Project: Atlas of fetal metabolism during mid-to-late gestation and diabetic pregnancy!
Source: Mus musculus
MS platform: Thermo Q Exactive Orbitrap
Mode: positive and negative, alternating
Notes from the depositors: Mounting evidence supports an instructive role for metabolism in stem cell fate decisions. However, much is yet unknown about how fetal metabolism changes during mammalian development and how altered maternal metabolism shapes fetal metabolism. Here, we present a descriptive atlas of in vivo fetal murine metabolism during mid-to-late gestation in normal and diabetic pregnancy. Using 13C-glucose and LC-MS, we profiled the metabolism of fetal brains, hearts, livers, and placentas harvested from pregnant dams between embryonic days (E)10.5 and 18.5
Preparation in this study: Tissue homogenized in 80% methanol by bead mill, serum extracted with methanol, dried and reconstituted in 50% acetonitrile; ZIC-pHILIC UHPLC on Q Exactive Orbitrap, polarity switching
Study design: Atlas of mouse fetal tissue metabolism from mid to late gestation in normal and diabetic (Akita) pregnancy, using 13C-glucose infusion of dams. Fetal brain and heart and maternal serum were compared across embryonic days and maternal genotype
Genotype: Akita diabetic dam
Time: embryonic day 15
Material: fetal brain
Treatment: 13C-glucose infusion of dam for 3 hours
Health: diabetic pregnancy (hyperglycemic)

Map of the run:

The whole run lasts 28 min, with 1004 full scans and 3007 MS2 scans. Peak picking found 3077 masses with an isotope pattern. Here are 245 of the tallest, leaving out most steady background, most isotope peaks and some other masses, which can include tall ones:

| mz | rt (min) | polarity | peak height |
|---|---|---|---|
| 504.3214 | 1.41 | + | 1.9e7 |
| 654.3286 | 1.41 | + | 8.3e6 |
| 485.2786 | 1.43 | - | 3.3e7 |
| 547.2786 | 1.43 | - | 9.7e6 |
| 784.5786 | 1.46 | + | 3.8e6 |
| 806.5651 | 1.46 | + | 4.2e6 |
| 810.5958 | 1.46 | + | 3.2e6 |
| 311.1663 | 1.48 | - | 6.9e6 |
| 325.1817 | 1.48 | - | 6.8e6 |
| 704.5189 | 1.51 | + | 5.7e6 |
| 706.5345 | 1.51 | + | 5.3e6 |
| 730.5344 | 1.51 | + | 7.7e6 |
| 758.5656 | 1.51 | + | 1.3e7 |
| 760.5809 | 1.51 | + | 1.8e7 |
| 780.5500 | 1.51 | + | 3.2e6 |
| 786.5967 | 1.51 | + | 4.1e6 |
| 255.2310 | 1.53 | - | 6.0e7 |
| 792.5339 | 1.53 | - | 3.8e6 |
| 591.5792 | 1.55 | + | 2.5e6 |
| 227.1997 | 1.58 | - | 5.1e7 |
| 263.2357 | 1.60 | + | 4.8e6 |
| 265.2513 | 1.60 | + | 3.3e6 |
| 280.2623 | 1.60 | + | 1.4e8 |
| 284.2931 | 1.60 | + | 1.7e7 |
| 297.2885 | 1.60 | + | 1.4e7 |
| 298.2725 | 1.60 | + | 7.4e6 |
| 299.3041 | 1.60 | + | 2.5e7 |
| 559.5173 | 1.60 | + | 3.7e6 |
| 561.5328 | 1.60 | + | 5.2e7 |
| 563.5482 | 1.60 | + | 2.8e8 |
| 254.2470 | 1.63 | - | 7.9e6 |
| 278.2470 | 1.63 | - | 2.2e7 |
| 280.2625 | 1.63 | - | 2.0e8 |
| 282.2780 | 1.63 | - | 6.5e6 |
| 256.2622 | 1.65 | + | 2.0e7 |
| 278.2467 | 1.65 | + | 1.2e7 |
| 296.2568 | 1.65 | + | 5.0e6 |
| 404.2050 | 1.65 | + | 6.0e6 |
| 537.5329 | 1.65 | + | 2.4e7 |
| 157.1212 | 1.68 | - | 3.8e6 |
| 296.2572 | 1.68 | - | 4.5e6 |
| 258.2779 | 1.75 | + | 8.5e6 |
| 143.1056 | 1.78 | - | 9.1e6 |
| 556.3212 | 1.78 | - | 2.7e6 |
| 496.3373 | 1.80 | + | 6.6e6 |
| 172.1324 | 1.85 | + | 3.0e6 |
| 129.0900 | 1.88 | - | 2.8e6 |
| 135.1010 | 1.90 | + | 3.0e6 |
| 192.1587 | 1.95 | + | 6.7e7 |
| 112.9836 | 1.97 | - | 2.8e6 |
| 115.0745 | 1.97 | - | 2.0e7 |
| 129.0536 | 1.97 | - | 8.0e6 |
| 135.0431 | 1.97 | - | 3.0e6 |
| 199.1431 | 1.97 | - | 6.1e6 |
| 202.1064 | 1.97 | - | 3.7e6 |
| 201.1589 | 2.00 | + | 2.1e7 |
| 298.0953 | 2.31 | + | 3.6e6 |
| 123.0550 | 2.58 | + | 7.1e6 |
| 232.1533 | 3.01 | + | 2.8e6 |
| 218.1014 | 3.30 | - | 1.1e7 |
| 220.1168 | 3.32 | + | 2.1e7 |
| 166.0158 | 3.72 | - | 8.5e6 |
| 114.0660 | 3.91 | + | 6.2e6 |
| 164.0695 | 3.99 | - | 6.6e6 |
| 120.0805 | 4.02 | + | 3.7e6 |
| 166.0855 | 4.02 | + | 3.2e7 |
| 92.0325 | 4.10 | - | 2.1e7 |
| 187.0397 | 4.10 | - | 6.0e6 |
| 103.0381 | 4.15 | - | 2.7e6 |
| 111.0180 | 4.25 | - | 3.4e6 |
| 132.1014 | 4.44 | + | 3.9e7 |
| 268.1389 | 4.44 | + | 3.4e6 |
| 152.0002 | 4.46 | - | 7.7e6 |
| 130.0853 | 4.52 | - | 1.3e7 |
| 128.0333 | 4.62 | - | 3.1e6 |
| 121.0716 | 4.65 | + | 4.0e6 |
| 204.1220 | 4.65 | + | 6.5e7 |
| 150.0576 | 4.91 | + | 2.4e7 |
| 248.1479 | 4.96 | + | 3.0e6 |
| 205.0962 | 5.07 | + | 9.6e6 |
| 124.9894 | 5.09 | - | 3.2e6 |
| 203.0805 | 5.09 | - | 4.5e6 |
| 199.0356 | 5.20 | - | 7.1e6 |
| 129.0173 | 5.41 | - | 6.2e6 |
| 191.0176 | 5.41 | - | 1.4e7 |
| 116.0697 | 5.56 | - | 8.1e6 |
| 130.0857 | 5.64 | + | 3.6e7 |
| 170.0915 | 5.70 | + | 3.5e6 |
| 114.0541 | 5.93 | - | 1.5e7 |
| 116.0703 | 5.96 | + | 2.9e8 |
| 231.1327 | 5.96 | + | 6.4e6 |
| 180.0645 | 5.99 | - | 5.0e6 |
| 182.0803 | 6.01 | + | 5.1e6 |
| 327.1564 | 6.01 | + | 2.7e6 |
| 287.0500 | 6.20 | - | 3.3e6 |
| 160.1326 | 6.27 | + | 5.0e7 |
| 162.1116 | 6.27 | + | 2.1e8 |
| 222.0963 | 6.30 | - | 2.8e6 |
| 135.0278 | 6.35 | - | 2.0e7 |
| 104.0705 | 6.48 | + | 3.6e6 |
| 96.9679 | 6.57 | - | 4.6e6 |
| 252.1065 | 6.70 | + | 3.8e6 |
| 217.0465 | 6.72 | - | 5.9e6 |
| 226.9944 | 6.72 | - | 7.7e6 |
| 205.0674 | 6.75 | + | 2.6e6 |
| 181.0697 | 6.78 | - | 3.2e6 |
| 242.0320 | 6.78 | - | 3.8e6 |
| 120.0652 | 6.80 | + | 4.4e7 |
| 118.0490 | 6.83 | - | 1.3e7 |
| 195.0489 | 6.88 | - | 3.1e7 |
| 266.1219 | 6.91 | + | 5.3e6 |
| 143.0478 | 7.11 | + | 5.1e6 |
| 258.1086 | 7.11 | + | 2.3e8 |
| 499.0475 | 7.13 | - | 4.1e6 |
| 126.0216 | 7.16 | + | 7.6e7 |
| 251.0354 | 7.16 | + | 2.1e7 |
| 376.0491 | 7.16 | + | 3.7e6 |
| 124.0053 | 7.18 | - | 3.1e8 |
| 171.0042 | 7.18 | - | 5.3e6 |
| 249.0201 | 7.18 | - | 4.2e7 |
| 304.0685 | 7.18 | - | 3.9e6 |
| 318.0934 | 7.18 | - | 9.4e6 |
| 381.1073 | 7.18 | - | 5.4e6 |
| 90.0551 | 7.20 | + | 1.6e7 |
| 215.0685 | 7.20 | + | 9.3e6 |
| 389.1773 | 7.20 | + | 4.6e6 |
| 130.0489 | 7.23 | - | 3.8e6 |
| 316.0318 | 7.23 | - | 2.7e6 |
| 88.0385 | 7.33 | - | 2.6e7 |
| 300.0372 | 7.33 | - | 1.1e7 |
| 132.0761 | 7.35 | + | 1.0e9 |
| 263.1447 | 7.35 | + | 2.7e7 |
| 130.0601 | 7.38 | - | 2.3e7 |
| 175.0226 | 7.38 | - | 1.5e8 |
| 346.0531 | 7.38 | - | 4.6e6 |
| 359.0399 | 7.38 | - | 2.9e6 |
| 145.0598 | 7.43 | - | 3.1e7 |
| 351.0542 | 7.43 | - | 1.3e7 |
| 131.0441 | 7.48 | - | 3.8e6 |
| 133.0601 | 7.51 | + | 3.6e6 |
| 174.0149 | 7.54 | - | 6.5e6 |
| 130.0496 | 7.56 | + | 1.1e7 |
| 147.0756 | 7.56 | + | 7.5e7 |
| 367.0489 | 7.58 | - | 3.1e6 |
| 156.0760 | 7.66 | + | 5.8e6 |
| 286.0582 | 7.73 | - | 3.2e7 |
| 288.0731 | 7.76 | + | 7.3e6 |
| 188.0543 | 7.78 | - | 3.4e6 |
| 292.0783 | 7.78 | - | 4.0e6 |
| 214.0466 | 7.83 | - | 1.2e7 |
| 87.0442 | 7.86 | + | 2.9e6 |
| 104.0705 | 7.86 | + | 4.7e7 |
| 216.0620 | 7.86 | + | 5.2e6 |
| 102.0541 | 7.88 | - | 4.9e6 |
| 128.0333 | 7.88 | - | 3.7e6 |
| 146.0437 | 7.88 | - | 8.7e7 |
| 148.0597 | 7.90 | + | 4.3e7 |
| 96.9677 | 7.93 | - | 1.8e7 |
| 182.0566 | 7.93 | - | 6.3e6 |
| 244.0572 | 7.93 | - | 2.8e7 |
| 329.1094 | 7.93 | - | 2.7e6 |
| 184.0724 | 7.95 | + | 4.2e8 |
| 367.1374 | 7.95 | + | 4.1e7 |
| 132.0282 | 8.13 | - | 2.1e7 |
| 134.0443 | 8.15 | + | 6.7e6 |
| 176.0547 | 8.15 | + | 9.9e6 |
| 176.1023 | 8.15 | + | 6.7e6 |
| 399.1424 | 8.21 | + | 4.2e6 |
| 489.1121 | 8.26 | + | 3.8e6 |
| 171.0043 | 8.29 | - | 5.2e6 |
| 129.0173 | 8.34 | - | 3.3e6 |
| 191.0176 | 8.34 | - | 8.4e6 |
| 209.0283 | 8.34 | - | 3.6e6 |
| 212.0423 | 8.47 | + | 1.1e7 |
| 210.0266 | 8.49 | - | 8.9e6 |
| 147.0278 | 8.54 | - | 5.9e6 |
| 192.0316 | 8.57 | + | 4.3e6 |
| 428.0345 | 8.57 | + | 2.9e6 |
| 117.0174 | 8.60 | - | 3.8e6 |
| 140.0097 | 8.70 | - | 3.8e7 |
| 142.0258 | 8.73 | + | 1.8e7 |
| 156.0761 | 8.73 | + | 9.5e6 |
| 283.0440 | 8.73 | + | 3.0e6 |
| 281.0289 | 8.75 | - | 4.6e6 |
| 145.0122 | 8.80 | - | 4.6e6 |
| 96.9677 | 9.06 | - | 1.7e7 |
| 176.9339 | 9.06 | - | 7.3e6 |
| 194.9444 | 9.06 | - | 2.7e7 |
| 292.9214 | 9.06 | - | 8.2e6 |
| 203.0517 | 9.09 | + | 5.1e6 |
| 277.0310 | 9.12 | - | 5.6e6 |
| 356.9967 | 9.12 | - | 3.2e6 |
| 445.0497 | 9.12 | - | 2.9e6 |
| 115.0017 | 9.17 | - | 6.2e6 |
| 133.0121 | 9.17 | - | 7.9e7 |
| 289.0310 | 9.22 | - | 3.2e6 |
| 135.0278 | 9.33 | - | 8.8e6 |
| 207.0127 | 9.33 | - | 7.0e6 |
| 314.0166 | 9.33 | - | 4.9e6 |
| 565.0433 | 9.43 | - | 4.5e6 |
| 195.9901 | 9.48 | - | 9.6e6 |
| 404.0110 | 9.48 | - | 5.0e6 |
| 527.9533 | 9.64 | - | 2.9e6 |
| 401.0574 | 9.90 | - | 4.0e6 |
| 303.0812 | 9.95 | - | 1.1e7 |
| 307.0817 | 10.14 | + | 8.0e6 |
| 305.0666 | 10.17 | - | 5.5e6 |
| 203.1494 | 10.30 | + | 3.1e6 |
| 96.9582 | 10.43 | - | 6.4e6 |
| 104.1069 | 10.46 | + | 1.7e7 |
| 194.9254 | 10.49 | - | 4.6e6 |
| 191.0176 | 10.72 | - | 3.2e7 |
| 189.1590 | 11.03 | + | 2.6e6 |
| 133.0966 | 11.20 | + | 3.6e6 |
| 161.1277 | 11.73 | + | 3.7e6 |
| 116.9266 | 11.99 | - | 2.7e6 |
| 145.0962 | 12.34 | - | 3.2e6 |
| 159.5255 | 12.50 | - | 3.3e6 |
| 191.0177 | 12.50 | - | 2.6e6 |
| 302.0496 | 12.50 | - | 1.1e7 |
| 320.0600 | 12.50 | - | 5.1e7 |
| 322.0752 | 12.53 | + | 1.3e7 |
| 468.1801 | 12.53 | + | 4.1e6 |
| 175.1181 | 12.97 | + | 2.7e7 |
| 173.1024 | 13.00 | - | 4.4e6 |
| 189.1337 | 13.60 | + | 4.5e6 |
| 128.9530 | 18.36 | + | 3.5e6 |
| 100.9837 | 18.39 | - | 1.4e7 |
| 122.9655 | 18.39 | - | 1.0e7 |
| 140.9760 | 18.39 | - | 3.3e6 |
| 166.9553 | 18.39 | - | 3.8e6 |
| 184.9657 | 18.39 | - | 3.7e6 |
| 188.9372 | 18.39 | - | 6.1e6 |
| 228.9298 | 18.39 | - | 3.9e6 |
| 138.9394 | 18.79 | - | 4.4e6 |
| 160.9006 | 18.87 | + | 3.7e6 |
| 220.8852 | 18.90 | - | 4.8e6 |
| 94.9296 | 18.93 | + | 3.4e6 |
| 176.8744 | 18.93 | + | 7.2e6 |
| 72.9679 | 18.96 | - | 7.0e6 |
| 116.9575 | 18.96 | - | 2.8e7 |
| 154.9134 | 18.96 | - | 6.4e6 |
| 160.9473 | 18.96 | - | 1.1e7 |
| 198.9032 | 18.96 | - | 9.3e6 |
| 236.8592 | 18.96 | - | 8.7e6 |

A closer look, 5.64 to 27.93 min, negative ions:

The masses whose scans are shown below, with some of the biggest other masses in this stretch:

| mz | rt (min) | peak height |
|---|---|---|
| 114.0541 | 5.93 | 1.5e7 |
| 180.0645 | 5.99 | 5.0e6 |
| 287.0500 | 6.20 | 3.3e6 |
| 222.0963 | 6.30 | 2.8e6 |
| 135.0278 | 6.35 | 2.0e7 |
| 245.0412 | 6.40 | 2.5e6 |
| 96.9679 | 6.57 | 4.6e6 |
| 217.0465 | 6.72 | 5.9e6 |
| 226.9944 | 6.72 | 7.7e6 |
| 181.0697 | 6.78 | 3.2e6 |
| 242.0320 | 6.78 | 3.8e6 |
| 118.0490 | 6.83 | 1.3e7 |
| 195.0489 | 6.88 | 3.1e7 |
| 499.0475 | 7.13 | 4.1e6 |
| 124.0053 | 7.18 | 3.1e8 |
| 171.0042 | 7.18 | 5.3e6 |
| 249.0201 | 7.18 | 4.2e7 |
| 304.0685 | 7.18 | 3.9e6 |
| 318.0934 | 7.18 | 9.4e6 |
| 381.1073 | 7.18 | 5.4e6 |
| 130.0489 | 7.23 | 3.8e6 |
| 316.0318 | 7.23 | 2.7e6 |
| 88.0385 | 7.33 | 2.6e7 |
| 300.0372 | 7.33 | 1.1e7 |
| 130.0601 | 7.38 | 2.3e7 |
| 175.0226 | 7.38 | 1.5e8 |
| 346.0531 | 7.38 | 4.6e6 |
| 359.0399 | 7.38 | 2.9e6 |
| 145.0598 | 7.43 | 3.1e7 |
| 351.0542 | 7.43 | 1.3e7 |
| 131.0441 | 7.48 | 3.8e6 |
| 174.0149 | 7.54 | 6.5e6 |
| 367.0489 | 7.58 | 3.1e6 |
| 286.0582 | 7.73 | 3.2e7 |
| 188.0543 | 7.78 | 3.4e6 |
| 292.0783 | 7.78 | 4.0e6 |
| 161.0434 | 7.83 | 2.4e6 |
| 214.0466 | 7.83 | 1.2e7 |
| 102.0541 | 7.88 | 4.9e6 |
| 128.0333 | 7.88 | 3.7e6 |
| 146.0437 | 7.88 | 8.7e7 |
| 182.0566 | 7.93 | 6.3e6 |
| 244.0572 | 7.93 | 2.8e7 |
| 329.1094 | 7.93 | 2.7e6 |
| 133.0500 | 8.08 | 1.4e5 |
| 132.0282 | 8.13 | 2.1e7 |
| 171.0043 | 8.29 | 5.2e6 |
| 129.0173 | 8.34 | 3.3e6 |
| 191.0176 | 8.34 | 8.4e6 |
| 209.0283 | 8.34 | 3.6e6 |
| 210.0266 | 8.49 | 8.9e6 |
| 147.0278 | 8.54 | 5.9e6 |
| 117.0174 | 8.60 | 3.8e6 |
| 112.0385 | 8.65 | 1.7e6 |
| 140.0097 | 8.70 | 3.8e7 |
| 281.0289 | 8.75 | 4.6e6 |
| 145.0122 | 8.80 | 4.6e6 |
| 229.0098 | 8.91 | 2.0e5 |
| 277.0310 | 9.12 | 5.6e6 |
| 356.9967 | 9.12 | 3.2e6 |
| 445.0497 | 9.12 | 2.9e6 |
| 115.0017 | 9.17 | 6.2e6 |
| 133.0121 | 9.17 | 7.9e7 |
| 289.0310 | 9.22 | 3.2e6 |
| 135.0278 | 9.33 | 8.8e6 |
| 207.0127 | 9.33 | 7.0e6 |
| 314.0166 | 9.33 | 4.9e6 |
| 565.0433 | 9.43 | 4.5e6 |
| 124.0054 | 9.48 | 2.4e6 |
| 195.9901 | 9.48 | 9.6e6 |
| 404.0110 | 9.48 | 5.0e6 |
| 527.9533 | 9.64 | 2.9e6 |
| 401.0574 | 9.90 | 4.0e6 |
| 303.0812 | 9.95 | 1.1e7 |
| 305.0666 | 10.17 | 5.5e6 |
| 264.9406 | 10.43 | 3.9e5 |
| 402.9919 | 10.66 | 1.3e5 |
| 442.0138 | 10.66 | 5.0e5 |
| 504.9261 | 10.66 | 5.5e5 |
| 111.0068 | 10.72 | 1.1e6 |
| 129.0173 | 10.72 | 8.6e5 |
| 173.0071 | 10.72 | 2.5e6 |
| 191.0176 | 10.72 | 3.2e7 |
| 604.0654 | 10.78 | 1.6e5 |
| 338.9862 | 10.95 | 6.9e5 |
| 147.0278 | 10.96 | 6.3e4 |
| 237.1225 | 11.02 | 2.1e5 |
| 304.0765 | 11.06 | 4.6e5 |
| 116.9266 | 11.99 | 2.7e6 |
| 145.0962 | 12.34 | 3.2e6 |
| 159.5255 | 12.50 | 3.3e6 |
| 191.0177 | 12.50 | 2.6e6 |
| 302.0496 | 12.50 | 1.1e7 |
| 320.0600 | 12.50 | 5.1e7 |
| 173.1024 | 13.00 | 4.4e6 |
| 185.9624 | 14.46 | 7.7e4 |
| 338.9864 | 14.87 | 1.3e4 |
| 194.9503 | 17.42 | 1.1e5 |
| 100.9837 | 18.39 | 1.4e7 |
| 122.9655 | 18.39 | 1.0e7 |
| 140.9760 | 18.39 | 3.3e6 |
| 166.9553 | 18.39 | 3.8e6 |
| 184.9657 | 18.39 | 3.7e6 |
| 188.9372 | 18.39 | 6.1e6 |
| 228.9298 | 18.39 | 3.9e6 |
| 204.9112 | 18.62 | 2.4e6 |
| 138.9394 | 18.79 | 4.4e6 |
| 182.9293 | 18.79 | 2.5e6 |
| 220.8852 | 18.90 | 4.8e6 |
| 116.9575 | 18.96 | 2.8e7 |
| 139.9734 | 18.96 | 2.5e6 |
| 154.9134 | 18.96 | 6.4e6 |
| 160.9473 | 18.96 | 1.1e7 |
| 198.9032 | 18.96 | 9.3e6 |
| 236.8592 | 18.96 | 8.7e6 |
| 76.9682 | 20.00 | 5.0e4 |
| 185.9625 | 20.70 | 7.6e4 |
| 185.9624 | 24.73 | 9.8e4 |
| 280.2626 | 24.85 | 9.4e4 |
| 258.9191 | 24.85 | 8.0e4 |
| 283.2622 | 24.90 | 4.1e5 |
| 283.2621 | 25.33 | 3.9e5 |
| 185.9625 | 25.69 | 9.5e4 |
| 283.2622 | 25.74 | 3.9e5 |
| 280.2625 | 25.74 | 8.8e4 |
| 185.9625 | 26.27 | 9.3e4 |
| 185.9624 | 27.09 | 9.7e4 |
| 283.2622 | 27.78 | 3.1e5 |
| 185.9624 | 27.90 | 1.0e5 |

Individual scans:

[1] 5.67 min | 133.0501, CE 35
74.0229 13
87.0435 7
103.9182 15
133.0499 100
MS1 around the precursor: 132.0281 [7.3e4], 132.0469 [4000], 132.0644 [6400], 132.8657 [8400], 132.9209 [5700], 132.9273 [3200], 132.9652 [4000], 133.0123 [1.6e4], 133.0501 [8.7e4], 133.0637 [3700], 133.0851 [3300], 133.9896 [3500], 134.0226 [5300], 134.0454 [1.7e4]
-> Tentative composition C5H9O4-. A better scan would help confirm this.

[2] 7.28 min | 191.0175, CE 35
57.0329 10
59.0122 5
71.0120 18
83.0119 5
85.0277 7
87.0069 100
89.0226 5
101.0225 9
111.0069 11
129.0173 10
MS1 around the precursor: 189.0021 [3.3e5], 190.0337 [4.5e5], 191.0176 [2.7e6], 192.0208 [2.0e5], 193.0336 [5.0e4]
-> C6H7O7-; most likely C6H8O7 as [M-H]-. No structure assigned. Much of the strong signal is not assigned to this ion.

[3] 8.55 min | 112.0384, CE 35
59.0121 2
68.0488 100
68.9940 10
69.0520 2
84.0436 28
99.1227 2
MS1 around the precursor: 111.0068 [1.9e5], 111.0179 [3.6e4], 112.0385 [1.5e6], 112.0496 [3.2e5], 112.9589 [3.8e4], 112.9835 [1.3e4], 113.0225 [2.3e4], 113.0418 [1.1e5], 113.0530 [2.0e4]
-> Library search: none. No confident formula. Mass differences fit CO to 84.0436, CO2 to 68.0488.

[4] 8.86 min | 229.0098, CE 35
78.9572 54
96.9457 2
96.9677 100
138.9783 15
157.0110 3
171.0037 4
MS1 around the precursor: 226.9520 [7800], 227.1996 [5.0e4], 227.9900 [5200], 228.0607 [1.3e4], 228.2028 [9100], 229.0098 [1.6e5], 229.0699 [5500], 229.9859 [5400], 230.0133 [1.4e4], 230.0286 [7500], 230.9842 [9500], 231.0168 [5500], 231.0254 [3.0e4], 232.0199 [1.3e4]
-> Tentative composition C5H10O8P-. This ion alone may not settle the call. Much of the strong signal is not assigned to this ion.

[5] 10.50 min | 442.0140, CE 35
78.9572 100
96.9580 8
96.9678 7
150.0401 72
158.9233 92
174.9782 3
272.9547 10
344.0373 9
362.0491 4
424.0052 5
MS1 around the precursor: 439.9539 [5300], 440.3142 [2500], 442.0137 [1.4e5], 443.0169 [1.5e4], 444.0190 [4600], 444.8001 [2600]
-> [M-H]- of C10H15N5O11P2, probably Guanosine diphosphate, Nc1nc(=O)c2ncn(C3OC(COP(=O)(O)OP(=O)(O)O)C(O)C3O)c2[nH]1. Much of the strong signal is not assigned to this ion.

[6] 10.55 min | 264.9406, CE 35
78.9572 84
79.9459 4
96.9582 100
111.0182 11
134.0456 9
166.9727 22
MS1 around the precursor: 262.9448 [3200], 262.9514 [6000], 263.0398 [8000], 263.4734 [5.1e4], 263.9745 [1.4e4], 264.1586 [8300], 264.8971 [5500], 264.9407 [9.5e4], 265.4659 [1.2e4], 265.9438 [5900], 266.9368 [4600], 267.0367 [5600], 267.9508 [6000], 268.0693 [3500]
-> Likely inorganic or metal-containing ion.

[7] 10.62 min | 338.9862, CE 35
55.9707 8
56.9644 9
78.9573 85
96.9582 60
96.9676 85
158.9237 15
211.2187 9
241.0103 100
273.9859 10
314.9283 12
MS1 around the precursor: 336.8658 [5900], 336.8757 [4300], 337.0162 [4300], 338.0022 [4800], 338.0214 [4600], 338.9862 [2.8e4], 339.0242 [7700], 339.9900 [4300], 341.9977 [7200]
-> Composition C6H13O12P2-; not identified further. Much of the strong signal is not assigned to this ion.

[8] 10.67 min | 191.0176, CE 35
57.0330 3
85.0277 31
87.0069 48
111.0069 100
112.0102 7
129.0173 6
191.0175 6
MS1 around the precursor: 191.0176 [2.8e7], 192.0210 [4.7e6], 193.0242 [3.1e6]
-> Composition C6H7O7-; not identified further. A better scan would help confirm this. Much of the strong signal is not assigned to this ion.

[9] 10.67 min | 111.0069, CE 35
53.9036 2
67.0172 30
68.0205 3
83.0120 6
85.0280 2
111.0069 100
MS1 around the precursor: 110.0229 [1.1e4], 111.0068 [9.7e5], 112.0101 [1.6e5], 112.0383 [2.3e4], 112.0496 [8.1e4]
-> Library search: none. No confident formula. Mass differences fit CO to 83.0120, CO2 to 67.0172.

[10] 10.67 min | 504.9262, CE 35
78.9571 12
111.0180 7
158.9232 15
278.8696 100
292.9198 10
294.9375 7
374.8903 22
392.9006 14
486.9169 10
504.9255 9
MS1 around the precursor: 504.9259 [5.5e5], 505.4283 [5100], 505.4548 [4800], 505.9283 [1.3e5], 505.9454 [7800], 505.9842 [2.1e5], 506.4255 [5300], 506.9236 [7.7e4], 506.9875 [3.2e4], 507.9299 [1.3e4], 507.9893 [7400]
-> Likely inorganic or metal-containing ion.

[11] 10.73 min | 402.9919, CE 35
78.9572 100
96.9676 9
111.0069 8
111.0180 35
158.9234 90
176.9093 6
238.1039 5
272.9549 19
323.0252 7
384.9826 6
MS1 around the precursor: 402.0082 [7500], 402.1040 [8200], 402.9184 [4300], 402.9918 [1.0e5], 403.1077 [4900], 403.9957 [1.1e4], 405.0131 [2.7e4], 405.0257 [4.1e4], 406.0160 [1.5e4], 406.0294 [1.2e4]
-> Composition C9H13N2O12P2-; not identified further. Much of the strong signal is not assigned to this ion.

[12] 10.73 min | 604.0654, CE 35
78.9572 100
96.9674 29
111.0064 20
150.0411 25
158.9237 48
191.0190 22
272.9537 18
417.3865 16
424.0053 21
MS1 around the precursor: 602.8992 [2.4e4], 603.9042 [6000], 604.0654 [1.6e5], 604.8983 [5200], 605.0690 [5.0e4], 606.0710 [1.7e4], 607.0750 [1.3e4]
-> Composition C16H24N5O16P2-; not identified further. A better scan would help confirm this. Much of the strong signal is not assigned to this ion.

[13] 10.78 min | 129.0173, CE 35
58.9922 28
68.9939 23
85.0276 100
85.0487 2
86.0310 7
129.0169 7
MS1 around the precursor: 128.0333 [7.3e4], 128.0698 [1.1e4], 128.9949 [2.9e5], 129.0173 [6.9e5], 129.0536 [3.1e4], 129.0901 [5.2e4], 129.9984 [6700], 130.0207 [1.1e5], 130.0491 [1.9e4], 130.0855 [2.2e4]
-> Tentative composition C5H5O4-.

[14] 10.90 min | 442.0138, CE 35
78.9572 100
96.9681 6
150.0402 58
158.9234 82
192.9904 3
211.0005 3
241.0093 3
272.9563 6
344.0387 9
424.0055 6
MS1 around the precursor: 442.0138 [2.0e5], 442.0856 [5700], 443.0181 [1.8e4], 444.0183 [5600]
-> [M-H]- of C10H15N5O11P2, probably Guanosine diphosphate, Nc1nc(=O)c2ncn(C3OC(COP(=O)(O)OP(=O)(O)O)C(O)C3O)c2[nH]1. Much of the strong signal is not assigned to this ion.

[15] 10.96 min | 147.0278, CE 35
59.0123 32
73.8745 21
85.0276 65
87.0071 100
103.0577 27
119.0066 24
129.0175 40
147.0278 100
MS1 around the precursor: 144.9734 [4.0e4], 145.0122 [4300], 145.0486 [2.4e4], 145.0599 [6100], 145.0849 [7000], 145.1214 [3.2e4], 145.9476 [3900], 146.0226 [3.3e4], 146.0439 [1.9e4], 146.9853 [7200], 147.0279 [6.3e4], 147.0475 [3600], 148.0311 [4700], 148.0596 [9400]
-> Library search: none. No confident formula. Mass differences fit H2O to 129.0175, C2H4O2 to 87.0071.

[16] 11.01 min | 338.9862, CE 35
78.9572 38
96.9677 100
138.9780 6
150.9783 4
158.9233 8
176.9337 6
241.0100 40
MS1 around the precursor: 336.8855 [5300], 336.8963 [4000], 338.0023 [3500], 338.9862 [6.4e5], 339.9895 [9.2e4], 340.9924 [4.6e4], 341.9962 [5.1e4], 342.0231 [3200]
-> Composition C6H13O12P2-; not identified further. A better scan would help confirm this. Much of the strong signal is not assigned to this ion.

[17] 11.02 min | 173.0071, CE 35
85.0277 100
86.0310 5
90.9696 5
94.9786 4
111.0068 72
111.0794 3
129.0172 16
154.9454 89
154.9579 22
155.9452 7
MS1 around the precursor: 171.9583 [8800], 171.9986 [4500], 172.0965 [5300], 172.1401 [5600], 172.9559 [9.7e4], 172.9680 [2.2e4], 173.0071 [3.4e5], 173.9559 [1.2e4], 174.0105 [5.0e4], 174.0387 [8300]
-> Likely inorganic or metal-containing ion. A better scan would help confirm this.

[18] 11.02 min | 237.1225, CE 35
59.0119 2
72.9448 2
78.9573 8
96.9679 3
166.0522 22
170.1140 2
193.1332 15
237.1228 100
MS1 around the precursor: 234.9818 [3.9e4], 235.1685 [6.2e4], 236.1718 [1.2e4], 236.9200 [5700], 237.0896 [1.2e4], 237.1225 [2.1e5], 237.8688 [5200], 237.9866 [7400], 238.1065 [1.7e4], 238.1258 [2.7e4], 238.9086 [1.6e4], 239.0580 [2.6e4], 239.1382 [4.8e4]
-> Tentative composition C12H17N2O3-. A better scan would help confirm this.

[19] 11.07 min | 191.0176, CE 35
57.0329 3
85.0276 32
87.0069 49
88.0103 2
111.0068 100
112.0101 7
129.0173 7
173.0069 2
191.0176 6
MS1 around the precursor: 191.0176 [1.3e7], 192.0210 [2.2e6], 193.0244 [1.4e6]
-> Tentative composition C6H7O7-. This ion alone may not settle the call. Much of the strong signal is not assigned to this ion.

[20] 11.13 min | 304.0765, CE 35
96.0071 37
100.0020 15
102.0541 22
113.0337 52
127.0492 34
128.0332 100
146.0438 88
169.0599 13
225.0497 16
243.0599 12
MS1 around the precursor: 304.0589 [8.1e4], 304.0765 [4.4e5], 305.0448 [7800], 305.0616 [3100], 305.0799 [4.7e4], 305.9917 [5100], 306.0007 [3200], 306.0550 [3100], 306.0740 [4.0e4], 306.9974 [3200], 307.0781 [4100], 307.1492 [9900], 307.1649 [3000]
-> C10H14N3O8-; most likely C10H15N3O8 as [M-H]-. No structure assigned.

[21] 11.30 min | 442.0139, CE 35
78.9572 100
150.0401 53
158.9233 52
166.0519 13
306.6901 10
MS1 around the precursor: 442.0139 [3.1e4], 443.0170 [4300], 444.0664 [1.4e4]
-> [M-H]- of C10H15N5O11P2, probably Guanosine diphosphate, Nc1nc(=O)c2ncn(C3OC(COP(=O)(O)OP(=O)(O)O)C(O)C3O)c2[nH]1. Much of the strong signal is not assigned to this ion.

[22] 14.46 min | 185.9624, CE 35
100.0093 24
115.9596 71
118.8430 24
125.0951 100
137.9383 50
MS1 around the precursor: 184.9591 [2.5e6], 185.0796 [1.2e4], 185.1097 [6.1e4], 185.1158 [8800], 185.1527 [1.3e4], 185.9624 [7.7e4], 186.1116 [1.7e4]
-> Likely inorganic or metal-containing ion. A better scan would help confirm this.

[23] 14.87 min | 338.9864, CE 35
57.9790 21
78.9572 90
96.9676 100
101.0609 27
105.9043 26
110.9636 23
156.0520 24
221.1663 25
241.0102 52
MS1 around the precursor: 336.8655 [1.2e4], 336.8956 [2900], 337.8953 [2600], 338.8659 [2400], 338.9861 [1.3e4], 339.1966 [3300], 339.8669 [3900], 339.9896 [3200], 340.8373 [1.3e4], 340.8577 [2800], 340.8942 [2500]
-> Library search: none. No confident formula. Mass differences fit H3PO4 to 241.0102. By mass alone: 101.0609 C5H9O2-.

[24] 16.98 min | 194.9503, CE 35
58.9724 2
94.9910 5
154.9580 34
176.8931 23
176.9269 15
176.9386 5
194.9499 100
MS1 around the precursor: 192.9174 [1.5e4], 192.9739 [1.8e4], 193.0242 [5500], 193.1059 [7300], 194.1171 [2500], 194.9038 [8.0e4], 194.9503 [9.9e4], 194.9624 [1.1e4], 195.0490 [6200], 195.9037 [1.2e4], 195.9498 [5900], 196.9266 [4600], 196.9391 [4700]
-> Likely inorganic or metal-containing ion. The spectrum may be mixed.

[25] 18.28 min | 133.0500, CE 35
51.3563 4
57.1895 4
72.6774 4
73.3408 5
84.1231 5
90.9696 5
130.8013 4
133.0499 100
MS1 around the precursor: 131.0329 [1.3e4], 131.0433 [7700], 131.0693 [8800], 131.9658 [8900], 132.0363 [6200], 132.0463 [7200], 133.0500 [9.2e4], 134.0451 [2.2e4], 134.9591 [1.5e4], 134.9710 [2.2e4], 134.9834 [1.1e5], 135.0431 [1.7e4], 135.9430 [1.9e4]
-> Tentative composition C5H9O4-. A better scan would help confirm this.

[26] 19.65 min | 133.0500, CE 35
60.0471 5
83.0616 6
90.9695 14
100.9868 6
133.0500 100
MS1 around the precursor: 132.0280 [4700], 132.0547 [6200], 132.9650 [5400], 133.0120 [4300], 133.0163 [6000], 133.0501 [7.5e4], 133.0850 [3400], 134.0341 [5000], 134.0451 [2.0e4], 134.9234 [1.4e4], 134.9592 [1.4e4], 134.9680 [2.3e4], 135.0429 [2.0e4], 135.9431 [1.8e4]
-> Composition C5H9O4-; not identified further.

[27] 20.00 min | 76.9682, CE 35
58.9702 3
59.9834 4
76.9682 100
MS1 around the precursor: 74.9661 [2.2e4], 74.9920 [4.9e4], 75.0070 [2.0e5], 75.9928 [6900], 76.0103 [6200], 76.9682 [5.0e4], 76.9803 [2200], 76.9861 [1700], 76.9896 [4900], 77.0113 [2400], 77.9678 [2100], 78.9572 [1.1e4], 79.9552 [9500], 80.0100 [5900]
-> Likely inorganic or metal-containing ion. A better scan would help confirm this.

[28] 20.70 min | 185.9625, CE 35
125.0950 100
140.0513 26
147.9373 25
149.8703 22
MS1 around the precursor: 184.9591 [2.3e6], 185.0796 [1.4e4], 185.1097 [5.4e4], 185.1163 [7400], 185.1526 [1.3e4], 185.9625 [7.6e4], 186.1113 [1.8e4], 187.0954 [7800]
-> Likely inorganic or metal-containing ion. A better scan would help confirm this.

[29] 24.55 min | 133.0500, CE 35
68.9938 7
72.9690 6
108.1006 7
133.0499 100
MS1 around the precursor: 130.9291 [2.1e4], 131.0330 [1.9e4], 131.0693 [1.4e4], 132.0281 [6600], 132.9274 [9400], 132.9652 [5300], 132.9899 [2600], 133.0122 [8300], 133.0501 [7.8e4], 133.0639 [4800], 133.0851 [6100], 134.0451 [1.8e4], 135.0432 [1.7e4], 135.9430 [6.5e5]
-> Composition C5H9O4-; not identified further.

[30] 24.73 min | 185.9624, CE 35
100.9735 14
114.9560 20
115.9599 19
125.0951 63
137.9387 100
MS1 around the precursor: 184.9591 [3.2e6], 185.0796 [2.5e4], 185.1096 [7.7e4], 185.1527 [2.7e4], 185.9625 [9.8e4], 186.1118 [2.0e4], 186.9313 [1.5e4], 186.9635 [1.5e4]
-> Likely inorganic or metal-containing ion.

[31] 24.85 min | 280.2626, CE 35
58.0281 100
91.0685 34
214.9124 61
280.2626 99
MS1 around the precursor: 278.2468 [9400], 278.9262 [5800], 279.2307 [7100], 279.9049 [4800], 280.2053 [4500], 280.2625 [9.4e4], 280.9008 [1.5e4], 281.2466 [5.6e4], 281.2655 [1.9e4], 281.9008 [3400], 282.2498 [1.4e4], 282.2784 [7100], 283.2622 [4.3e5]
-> Tentative composition C18H34NO-. Much of the strong signal is not assigned to this ion.

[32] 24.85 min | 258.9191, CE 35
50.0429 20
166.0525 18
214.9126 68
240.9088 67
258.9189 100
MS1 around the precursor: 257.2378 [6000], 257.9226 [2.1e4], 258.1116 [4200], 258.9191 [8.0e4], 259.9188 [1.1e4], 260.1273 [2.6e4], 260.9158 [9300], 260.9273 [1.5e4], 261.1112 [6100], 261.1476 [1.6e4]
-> Likely inorganic or metal-containing ion. A better scan would help confirm this.

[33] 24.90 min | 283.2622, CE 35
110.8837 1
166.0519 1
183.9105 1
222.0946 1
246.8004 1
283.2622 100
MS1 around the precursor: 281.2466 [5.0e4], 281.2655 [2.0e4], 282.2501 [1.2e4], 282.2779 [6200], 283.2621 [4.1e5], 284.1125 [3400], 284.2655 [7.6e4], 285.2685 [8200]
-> Tentative composition C18H35O2-.

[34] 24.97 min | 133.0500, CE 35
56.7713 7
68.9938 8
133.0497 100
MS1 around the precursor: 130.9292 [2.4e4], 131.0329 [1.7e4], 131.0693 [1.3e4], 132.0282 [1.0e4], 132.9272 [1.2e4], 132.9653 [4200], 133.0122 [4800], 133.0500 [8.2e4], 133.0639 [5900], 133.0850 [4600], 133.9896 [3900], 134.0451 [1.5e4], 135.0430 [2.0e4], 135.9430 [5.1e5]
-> Tentative composition C5H9O4-. A better scan would help confirm this.

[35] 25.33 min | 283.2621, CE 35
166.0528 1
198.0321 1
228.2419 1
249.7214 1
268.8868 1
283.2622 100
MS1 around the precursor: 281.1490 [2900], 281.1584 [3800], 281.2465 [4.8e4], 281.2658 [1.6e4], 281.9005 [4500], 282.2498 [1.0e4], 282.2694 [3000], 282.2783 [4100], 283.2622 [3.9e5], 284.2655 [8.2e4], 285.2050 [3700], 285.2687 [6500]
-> Tentative composition C18H35O2-.

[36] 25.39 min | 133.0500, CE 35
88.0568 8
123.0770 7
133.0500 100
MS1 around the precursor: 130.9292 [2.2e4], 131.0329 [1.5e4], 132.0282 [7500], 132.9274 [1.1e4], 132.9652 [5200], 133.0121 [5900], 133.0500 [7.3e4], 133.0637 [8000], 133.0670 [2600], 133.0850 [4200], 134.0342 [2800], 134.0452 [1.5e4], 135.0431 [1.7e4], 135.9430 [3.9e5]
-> Tentative composition C5H9O4-. A better scan would help confirm this.

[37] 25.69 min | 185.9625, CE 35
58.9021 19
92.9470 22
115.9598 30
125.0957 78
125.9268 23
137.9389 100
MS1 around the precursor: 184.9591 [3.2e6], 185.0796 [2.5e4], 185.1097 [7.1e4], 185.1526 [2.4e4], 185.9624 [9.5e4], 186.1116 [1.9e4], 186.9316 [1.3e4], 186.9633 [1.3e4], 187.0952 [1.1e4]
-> Likely inorganic or metal-containing ion. A better scan would help confirm this.

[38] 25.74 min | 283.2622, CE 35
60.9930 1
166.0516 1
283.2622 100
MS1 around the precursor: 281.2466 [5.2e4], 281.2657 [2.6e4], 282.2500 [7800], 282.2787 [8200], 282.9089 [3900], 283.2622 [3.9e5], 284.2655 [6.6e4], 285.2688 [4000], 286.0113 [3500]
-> Composition C18H35O2-; not identified further. A better scan would help confirm this.

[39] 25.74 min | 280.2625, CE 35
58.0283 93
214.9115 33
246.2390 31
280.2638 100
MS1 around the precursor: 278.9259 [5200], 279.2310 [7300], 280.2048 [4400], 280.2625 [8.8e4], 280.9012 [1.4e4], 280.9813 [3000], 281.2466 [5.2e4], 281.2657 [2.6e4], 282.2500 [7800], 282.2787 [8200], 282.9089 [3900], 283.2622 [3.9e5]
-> Tentative composition C18H34NO-. Much of the strong signal is not assigned to this ion.

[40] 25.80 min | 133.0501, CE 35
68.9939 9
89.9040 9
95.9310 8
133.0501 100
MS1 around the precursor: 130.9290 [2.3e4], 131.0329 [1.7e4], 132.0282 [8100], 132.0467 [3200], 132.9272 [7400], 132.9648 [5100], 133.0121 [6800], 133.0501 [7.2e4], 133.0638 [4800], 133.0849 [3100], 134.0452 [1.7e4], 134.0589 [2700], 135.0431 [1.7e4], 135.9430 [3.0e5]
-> Composition C5H9O4-; not identified further.

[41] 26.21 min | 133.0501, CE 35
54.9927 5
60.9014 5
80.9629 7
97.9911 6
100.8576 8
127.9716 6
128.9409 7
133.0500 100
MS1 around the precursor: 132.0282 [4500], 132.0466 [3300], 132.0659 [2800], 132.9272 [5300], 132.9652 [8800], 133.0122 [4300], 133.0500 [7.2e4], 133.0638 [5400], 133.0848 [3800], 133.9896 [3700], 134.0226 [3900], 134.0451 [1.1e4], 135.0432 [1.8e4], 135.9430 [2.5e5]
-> Tentative composition C5H9O4-.

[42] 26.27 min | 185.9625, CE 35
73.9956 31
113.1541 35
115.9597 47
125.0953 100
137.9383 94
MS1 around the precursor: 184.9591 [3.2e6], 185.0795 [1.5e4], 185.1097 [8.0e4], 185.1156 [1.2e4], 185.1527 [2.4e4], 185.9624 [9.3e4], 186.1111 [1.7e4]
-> Likely inorganic or metal-containing ion. A better scan would help confirm this.

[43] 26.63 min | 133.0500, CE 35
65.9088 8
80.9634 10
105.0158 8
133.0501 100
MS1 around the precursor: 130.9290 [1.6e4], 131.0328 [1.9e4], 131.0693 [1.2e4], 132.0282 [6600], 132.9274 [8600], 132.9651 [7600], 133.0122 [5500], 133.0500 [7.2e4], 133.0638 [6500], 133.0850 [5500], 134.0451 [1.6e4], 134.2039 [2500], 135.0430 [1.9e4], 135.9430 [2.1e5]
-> Tentative composition C5H9O4-.

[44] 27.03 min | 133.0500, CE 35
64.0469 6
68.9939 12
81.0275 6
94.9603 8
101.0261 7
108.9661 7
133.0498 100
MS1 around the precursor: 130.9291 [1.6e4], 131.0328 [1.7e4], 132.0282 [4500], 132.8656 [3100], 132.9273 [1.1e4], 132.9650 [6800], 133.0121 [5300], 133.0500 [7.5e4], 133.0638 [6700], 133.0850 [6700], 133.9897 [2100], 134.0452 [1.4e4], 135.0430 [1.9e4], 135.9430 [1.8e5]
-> Tentative composition C5H9O4-.

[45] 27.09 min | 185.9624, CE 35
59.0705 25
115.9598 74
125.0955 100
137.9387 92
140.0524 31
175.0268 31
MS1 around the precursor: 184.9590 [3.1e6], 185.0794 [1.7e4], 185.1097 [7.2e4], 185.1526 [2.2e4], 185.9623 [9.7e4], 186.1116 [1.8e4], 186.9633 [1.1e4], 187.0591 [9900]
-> Likely inorganic or metal-containing ion. A better scan would help confirm this.

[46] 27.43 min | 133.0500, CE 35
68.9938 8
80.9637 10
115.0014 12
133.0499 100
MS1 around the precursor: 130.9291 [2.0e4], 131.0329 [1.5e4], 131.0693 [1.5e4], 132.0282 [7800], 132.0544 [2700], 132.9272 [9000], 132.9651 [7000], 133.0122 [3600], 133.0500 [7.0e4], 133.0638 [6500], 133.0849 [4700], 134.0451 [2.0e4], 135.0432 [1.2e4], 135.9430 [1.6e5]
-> Tentative composition C5H9O4-. A better scan would help confirm this.

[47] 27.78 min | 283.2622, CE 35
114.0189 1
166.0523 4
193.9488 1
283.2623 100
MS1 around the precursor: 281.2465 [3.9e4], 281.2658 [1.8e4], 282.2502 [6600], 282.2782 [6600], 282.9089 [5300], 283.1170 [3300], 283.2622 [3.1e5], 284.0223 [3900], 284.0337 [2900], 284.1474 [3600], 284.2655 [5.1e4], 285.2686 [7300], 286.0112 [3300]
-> Tentative composition C18H35O2-.

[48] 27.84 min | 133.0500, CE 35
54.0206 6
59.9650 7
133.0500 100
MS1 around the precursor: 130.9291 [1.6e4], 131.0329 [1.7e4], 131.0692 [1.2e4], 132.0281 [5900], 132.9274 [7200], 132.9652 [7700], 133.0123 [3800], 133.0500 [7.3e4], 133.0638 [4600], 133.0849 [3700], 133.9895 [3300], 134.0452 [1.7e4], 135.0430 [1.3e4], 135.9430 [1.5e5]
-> Tentative composition C5H9O4-. A better scan would help confirm this.

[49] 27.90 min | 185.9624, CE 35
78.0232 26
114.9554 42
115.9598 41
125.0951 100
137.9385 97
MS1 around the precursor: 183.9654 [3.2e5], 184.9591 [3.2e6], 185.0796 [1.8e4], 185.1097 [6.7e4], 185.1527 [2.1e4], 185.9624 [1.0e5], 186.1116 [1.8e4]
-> Likely inorganic or metal-containing ion.

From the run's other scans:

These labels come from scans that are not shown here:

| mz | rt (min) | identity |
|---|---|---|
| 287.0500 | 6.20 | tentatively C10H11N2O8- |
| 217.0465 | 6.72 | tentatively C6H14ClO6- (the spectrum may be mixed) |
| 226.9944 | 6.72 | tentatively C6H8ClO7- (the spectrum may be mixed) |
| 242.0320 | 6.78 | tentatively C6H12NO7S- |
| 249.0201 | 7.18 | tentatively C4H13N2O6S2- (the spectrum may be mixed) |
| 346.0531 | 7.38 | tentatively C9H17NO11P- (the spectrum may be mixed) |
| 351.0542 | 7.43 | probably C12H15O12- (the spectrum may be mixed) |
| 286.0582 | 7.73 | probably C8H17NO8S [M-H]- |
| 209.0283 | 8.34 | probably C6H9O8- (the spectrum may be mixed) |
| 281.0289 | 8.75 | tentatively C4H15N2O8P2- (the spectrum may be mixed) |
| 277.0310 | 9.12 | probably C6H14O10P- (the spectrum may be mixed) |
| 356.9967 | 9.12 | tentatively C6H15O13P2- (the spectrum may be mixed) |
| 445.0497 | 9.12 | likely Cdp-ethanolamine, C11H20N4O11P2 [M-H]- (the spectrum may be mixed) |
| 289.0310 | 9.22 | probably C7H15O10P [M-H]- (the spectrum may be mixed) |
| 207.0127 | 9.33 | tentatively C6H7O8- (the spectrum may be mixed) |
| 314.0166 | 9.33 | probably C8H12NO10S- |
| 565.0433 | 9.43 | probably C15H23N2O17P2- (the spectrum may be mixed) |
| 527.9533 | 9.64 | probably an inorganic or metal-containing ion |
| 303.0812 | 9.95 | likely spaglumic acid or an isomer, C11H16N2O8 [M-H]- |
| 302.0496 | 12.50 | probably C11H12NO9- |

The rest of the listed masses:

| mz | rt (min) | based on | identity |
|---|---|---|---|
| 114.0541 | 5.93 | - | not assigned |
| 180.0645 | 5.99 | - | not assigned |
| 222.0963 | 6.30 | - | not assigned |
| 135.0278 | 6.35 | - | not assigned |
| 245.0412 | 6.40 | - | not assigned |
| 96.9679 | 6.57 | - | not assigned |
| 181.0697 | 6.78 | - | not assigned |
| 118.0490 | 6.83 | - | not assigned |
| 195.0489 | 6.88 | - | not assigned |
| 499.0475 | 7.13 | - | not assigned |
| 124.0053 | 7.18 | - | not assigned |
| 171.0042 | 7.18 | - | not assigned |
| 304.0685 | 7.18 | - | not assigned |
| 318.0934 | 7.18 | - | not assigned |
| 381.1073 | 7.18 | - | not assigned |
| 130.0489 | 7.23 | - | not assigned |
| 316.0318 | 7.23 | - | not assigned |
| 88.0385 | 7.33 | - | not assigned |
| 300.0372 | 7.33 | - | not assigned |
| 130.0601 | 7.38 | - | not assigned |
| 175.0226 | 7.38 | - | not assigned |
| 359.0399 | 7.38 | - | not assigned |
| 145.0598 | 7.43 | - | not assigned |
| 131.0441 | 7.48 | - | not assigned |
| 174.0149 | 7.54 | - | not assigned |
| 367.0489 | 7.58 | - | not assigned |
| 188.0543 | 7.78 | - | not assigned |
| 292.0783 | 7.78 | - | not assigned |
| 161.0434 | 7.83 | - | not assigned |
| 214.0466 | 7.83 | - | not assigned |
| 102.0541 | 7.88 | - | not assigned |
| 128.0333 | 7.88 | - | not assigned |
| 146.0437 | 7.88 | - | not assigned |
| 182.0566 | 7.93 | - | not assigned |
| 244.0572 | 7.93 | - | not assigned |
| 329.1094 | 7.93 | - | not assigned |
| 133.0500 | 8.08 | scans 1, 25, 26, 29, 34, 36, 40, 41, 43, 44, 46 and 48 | tentatively C5H9O4- |
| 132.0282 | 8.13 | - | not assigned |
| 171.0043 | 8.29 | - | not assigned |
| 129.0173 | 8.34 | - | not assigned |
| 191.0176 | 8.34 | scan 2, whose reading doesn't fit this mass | not assigned |
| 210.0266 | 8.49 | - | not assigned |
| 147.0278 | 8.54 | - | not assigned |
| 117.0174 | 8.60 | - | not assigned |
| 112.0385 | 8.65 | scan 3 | not assigned |
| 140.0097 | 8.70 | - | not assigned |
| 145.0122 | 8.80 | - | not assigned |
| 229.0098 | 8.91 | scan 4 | tentatively C5H10O8P- (the spectrum may be mixed) |
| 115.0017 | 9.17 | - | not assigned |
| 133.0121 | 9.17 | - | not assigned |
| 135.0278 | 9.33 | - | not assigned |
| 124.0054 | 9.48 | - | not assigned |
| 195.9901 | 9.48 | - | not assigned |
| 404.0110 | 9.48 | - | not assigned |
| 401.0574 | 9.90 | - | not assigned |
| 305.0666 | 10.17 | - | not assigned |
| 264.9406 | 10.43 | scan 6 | probably an inorganic or metal-containing ion |
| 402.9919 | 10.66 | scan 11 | probably C9H13N2O12P2- (the spectrum may be mixed) |
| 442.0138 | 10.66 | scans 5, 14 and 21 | likely Guanosine diphosphate, C10H15N5O11P2 [M-H]- (the spectrum may be mixed) |
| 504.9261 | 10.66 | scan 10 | probably an inorganic or metal-containing ion |
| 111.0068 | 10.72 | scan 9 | not assigned |
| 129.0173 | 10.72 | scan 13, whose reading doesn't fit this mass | not assigned |
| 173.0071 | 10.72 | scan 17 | probably an inorganic or metal-containing ion |
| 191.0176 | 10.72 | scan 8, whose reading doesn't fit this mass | not assigned |
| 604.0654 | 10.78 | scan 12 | probably C16H24N5O16P2- (the spectrum may be mixed) |
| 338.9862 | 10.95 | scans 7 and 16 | probably C6H13O12P2- (the spectrum may be mixed) |
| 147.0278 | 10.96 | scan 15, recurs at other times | not assigned (perhaps background, or a peak's tail) |
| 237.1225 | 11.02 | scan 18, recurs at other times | tentatively C12H17N2O3- (perhaps background, or a peak's tail) |
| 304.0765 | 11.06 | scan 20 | probably C10H15N3O8 [M-H]- |
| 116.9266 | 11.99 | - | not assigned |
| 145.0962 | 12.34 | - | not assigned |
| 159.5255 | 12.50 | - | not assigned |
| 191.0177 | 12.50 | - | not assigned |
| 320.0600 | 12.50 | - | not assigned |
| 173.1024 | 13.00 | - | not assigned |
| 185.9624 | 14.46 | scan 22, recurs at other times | probably an inorganic or metal-containing ion (perhaps background, or a peak's tail) |
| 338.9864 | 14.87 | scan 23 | not assigned |
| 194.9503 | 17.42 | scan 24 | probably an inorganic or metal-containing ion |
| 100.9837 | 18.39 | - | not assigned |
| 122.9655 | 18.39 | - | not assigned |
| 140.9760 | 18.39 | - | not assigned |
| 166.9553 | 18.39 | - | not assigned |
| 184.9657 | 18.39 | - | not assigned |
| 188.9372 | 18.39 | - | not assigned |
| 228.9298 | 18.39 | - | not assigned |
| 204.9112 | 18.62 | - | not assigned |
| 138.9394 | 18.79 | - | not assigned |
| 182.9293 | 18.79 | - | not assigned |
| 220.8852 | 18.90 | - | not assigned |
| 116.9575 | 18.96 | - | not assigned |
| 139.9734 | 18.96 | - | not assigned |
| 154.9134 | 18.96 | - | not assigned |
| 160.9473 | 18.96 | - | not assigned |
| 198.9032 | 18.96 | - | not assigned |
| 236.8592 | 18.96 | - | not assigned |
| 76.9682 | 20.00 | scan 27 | probably an inorganic or metal-containing ion |
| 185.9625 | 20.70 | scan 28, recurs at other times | probably an inorganic or metal-containing ion (perhaps background, or a peak's tail) |
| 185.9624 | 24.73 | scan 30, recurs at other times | probably an inorganic or metal-containing ion (perhaps background, or a peak's tail) |
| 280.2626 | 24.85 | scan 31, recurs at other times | tentatively C18H34NO- (the spectrum may be mixed) (perhaps background, or a peak's tail) |
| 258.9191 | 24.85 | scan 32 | probably an inorganic or metal-containing ion |
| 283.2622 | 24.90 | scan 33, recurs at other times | tentatively C18H35O2- (perhaps background, or a peak's tail) |
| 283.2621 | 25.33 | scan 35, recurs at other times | tentatively C18H35O2- (perhaps background, or a peak's tail) |
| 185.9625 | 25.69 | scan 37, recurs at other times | probably an inorganic or metal-containing ion (perhaps background, or a peak's tail) |
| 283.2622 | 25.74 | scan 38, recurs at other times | probably C18H35O2- (perhaps background, or a peak's tail) |
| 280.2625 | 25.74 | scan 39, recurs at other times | tentatively C18H34NO- (the spectrum may be mixed) (perhaps background, or a peak's tail) |
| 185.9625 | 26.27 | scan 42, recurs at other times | probably an inorganic or metal-containing ion (perhaps background, or a peak's tail) |
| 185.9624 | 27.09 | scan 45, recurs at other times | probably an inorganic or metal-containing ion (perhaps background, or a peak's tail) |
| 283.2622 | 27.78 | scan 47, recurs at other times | tentatively C18H35O2- (perhaps background, or a peak's tail) |
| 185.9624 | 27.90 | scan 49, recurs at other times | probably an inorganic or metal-containing ion (perhaps background, or a peak's tail) |